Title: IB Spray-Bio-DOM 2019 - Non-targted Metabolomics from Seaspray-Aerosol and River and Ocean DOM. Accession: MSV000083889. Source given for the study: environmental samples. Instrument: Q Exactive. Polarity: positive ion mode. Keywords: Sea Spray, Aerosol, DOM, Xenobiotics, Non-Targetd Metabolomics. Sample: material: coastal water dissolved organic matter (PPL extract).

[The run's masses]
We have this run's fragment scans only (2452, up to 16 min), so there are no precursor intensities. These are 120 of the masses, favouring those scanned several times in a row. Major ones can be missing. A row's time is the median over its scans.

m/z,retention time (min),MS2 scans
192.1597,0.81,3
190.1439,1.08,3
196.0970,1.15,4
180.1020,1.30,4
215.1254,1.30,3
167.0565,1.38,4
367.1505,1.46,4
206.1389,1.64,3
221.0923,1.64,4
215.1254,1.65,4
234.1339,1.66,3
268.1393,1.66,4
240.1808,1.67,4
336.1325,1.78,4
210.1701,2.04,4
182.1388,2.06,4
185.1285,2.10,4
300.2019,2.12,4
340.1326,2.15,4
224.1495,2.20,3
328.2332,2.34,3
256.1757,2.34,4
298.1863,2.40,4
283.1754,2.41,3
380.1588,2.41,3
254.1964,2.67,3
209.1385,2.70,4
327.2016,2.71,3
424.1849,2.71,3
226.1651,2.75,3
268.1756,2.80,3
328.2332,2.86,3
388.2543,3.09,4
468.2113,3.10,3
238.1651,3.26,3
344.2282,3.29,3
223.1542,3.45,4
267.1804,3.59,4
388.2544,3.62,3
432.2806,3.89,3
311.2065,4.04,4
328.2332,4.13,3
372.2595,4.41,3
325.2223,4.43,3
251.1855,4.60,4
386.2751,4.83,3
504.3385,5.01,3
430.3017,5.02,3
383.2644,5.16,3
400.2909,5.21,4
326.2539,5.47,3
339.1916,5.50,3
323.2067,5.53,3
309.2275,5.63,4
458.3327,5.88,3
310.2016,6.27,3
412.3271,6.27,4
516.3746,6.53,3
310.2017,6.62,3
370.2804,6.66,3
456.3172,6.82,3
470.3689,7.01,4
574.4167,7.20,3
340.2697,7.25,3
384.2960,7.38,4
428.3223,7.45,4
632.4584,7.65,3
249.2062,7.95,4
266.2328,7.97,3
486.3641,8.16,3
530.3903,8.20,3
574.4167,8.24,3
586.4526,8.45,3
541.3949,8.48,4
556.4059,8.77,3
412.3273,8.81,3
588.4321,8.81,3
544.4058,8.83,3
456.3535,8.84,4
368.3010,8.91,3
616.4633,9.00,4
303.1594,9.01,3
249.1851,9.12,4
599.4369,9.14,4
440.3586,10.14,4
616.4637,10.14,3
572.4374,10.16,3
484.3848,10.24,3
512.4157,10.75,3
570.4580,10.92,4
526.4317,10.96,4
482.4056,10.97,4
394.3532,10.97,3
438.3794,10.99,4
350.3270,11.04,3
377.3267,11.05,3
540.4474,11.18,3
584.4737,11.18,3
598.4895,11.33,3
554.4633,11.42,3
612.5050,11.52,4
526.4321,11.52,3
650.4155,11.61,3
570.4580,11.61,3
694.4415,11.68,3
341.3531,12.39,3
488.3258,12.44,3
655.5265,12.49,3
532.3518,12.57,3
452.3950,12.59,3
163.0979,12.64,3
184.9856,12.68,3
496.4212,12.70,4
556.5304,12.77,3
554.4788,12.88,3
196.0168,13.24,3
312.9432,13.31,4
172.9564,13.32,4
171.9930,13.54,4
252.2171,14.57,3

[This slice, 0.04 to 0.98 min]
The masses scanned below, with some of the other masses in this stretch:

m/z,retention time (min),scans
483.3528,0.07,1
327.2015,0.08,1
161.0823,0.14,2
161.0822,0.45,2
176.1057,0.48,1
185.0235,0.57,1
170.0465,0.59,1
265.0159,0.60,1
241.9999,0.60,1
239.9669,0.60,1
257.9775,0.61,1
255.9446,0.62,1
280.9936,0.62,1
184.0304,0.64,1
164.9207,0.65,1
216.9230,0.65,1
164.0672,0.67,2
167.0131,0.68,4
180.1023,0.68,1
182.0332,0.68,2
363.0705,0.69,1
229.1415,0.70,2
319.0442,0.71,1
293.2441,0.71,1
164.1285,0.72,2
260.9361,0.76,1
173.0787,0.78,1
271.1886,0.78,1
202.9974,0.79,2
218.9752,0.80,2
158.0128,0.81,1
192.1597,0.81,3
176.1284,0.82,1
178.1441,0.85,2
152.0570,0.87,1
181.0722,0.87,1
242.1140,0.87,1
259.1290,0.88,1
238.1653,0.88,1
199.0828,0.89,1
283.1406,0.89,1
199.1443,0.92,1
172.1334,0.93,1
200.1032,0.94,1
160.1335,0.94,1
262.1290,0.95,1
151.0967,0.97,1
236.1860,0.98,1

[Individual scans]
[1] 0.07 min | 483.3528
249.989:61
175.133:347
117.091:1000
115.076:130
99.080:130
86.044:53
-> [M+H]+ of C24H50O9; best candidate, uncertain: PPG (8), CC(O)COC(C)COC(C)COC(C)COC(C)COC(C)COC(C)COC(C)CO. Estimated probability 0.62. Class: Organooxygen compounds.
Ranked candidates for C24H50O9 [M+H]+: PPG (8), CC(O)COC(C)COC(C)COC(C)COC(C)COC(C)COC(C)COC(C)CO: 0.62 | CC(O)COC(C)COC(C)COC(C)COCC(C)OCC(C)OCC(C)OCC(C)O: 0.06 | OCCCOCCCOCCCOCCCOCCCOCCCOCCCOCCCO: 0.06 | something else: 0.26
Peak formulas, by exact mass: 175.133 = C9H19O3+ | 117.091 = C6H13O2+ | 115.076 = C6H11O2+ | 99.080 = C6H11O+

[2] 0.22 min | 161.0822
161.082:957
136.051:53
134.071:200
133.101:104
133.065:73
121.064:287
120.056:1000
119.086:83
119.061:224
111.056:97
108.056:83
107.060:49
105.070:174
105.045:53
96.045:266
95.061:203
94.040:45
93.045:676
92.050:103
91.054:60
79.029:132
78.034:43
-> Composition C8H9N4+; not identified further. Estimated probability 0.97.
Peak formulas, by exact mass: 161.082 = C8H9N4+ precursor | 134.071 = C7H8N3+ | 121.064 = C6H7N3+• | 120.056 = C6H6N3+ | 119.061 = C7H7N2+ | 108.056 = C5H6N3+ | 107.060 = C6H7N2+ | 105.045 = C6H5N2+ | 95.061 = C5H7N2+ | 94.040 = C4H4N3+ | 93.045 = C5H5N2+ | 92.050 = C6H6N+ | 79.029 = C4H3N2+ | 78.034 = C5H4N+

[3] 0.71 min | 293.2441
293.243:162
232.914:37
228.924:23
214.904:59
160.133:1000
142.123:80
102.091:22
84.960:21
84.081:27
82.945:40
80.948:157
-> Best structure, with high confidence: Edetol, CC(O)CN(CCN(CC(C)O)CC(C)O)CC(C)O (C14H32N2O4, [M+H]+). Estimated probability 0.91. Class: Organonitrogen compounds.
Ranked candidates for C14H32N2O4 [M+H]+: Edetol, CC(O)CN(CCN(CC(C)O)CC(C)O)CC(C)O: 0.91 | something else: 0.09
Peak formulas, by exact mass: 293.243 = C14H33N2O4+ precursor | 160.133 = C8H18NO2+ (piece *CCN(CC(C)O)CC(C)O) | 142.123 = C8H16NO+

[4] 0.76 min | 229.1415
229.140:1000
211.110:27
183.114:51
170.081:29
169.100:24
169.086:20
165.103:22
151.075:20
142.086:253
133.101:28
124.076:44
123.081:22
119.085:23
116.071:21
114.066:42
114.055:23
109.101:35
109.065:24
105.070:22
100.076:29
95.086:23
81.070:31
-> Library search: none. No confident formula. Fragments with one fitting formula: 170.081 C8H12NO3+, 114.066 C4H8N3O+.

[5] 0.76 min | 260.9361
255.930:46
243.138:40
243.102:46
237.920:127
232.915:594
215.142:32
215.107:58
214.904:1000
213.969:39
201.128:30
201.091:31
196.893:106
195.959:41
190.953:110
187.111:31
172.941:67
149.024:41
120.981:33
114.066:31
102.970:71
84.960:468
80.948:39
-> Reads as inorganic or metal-containing ion. Estimated probability 0.80.

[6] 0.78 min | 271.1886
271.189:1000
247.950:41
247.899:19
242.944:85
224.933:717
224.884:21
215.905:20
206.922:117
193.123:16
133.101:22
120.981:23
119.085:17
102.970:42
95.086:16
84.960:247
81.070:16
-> Ion formula probably C13H28NaO4+. Another ion of the same compound would help confirm this. Much of the strong signal is not assigned to this ion.

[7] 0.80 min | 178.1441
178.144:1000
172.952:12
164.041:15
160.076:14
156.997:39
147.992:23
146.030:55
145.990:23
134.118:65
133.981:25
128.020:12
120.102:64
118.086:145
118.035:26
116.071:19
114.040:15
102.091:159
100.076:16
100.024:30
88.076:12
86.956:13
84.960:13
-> C8H20NO3+; most likely C8H19NO3 as [M+H]+. No structure assigned. Estimated probability 0.80.
Peak formulas, by exact mass: 178.144 = C8H20NO3+ precursor | 134.118 = C6H16NO2+ | 120.102 = C5H14NO2+ | 118.086 = C5H12NO2+ | 116.071 = C5H10NO2+ | 102.091 = C5H12NO+ | 100.076 = C5H10NO+ | 88.076 = C4H10NO+

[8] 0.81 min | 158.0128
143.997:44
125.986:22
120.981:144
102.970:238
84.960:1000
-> Reads as inorganic or metal-containing ion. Estimated probability 0.80.

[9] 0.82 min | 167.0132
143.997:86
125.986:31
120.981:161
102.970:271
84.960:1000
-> Reads as inorganic or metal-containing ion. Estimated probability 0.80.

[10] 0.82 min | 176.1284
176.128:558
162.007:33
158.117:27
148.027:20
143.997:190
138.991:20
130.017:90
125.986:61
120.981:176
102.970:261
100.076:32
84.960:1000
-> Ion formula probably C8H18NO3+. Much of the strong signal is not assigned to this ion.

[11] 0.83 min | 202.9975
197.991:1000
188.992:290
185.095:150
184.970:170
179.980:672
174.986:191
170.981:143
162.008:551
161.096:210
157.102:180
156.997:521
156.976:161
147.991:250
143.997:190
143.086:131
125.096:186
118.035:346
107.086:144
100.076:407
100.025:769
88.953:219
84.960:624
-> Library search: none. No confident formula.

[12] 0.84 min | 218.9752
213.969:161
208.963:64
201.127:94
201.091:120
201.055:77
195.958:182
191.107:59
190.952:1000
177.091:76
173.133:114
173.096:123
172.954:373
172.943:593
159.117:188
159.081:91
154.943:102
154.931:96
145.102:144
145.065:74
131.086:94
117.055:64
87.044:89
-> Reads as inorganic or metal-containing ion. A better scan would help confirm this. Estimated probability 0.78.

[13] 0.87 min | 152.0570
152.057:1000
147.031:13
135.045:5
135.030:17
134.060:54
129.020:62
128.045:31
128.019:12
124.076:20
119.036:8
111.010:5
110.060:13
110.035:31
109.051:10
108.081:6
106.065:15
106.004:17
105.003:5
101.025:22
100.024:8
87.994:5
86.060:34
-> Composition C5H6N5O+; not identified further. A better scan would help confirm this.

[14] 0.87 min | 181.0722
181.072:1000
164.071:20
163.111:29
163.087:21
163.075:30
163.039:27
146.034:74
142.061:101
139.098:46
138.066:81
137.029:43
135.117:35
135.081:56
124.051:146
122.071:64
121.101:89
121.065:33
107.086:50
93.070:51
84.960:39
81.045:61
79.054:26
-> C7H9N4O2+; most likely C7H8N4O2 as [M+H]+. No structure assigned.

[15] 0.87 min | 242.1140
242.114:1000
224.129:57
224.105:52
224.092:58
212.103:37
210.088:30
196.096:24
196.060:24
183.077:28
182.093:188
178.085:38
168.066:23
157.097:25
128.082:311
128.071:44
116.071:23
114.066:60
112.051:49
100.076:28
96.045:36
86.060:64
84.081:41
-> Composition C10H16N3O4+; not identified further. Estimated probability 0.92.
Peak formulas, by exact mass: 242.114 = C10H16N3O4+ precursor | 212.103 = C9H14N3O3+ | 210.088 = C9H12N3O3+ | 196.060 = C9H10NO4+ | 183.077 = C8H11N2O3+ | 182.093 = C8H12N3O2+ | 168.066 = C8H10NO3+ | 157.097 = C7H13N2O2+ | 128.082 = C5H10N3O+ | 128.071 = C6H10NO2+ | 116.071 = C5H10NO2+ | 114.066 = C4H8N3O+ | 112.051 = C4H6N3O+ | 100.076 = C5H10NO+ | 96.045 = C5H6NO+ | 86.060 = C4H8NO+ | 84.081 = C5H10N+

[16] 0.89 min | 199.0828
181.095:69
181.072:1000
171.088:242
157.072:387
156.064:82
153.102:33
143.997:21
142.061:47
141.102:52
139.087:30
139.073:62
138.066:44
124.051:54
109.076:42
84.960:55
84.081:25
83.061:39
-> C7H11N4O3+; most likely C7H10N4O3 as [M+H]+. No structure assigned. Estimated probability 0.95. Class: Organonitrogen compounds.
Peak formulas, by exact mass: 181.072 = C7H9N4O2+ | 171.088 = C6H11N4O2+ | 157.072 = C5H9N4O2+ | 142.061 = C5H8N3O2+ | 138.066 = C6H8N3O+ | 124.051 = C5H6N3O+ | 109.076 = C6H9N2+

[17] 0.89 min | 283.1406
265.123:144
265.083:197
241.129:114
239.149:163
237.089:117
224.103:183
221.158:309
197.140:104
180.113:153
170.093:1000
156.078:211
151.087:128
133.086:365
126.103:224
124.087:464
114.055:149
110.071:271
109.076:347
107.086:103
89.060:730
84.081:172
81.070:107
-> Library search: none. Ranked ion formulas (unconfirmed): C12H19N4O4+ 0.19. Losses from the precursor: C3H2O3 to 197.140. Fragments with one fitting formula: 170.093 C7H12N3O2+, 151.087 C8H11N2O+, 126.103 C6H12N3+, 124.087 C6H10N3+, 114.055 C5H8NO2+, 110.071 C5H8N3+, 109.076 C6H9N2+, 107.086 C8H11+, 89.060 C4H9O2+, 84.081 C5H10N+, 81.070 C6H9+.

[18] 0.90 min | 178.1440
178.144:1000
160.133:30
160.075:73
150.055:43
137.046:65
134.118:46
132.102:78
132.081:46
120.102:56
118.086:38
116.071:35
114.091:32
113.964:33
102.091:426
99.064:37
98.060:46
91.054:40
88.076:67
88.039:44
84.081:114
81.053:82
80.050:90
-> C8H20NO3+; most likely C8H19NO3 as [M+H]+. No structure assigned. Estimated probability 0.92.
Peak formulas, by exact mass: 178.144 = C8H20NO3+ precursor | 160.133 = C8H18NO2+ | 134.118 = C6H16NO2+ | 132.102 = C6H14NO2+ | 120.102 = C5H14NO2+ | 118.086 = C5H12NO2+ | 116.071 = C5H10NO2+ | 114.091 = C6H12NO+ | 102.091 = C5H12NO+ | 98.060 = C5H8NO+ | 91.054 = C7H7+ | 88.076 = C4H10NO+ | 88.039 = C3H6NO2+ | 84.081 = C5H10N+ | 80.050 = C5H6N+

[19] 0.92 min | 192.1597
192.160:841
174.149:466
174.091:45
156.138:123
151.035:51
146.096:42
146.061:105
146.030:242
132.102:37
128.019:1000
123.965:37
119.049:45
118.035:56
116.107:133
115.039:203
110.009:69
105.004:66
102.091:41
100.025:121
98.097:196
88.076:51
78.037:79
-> Composition C9H22NO3+; not identified further.

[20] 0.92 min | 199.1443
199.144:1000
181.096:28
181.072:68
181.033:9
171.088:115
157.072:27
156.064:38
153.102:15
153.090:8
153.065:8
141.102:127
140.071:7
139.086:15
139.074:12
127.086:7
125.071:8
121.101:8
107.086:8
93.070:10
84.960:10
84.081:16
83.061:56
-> Ion formula probably C10H19N2O2+. Another ion of the same compound would help confirm this.

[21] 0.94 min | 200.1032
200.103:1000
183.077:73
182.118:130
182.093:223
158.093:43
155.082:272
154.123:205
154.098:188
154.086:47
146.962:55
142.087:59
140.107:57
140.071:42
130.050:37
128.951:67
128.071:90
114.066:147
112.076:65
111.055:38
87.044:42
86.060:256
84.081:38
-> Ion formula probably C8H14N3O3+. Estimated probability 0.78.
Peak formulas, by exact mass: 200.103 = C8H14N3O3+ precursor | 183.077 = C8H11N2O3+ | 182.093 = C8H12N3O2+ | 158.093 = C6H12N3O2+ | 155.082 = C7H11N2O2+ | 154.098 = C7H12N3O+ | 142.087 = C7H12NO2+ | 140.071 = C7H10NO2+ | 130.050 = C5H8NO3+ | 128.071 = C6H10NO2+ | 114.066 = C4H8N3O+ | 112.076 = C6H10NO+ | 111.055 = C5H7N2O+ | 87.044 = C4H7O2+ | 86.060 = C4H8NO+ | 84.081 = C5H10N+

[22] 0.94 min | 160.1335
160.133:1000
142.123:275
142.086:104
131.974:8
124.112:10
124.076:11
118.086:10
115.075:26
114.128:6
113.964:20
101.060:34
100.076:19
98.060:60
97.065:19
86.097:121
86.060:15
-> Composition C8H18NO2+; not identified further. Estimated probability 1.00.
Peak formulas, by exact mass: 160.133 = C8H18NO2+ precursor | 142.123 = C8H16NO+ | 115.075 = C6H11O2+ | 101.060 = C5H9O2+ | 100.076 = C5H10NO+ | 98.060 = C5H8NO+ | 97.065 = C6H9O+ | 86.097 = C5H12N+ | 86.060 = C4H8NO+

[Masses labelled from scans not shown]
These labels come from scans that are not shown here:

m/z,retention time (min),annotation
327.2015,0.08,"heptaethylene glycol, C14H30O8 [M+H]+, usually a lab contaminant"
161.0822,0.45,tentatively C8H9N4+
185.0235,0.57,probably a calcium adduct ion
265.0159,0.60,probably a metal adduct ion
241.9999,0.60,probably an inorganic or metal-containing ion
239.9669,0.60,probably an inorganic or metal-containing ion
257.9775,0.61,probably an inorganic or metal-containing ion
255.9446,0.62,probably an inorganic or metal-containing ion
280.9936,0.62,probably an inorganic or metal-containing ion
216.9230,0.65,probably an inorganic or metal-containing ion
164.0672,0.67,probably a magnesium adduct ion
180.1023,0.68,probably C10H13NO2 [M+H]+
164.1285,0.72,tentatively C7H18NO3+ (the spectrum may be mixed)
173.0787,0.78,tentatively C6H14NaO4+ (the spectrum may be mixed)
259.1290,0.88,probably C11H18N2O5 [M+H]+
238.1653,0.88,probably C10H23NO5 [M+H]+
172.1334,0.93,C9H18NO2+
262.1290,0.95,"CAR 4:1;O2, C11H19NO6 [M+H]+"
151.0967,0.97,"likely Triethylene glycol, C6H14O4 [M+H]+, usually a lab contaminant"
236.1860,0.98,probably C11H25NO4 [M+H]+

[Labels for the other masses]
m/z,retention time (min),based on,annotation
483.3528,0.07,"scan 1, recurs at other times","tentatively PPG (8), C24H50O9 [M+H]+, usually a lab contaminant (perhaps background, or a peak's tail)"
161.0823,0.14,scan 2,C8H9N4+
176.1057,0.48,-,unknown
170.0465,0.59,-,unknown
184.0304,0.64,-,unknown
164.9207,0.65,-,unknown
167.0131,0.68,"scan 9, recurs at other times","probably an inorganic or metal-containing ion (perhaps background, or a peak's tail)"
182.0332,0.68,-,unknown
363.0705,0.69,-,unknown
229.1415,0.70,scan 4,unknown
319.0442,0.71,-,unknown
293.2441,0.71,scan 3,"Edetol, C14H32N2O4 [M+H]+, usually a lab contaminant"
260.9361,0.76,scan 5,probably an inorganic or metal-containing ion
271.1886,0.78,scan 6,tentatively C13H28NaO4+ (the spectrum may be mixed)
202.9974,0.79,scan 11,unknown
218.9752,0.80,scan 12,probably an inorganic or metal-containing ion
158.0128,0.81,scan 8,probably an inorganic or metal-containing ion
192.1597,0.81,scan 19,probably C9H22NO3+
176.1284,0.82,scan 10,tentatively C8H18NO3+ (the spectrum may be mixed)
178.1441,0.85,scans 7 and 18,probably C8H19NO3 [M+H]+
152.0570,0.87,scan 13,probably C5H6N5O+
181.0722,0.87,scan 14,probably C7H8N4O2 [M+H]+
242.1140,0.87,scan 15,C10H16N3O4+
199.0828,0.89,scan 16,probably C7H10N4O3 [M+H]+
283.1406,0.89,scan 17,unknown
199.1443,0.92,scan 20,tentatively C10H19N2O2+
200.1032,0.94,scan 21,tentatively C8H14N3O3+
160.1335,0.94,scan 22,C8H18NO2+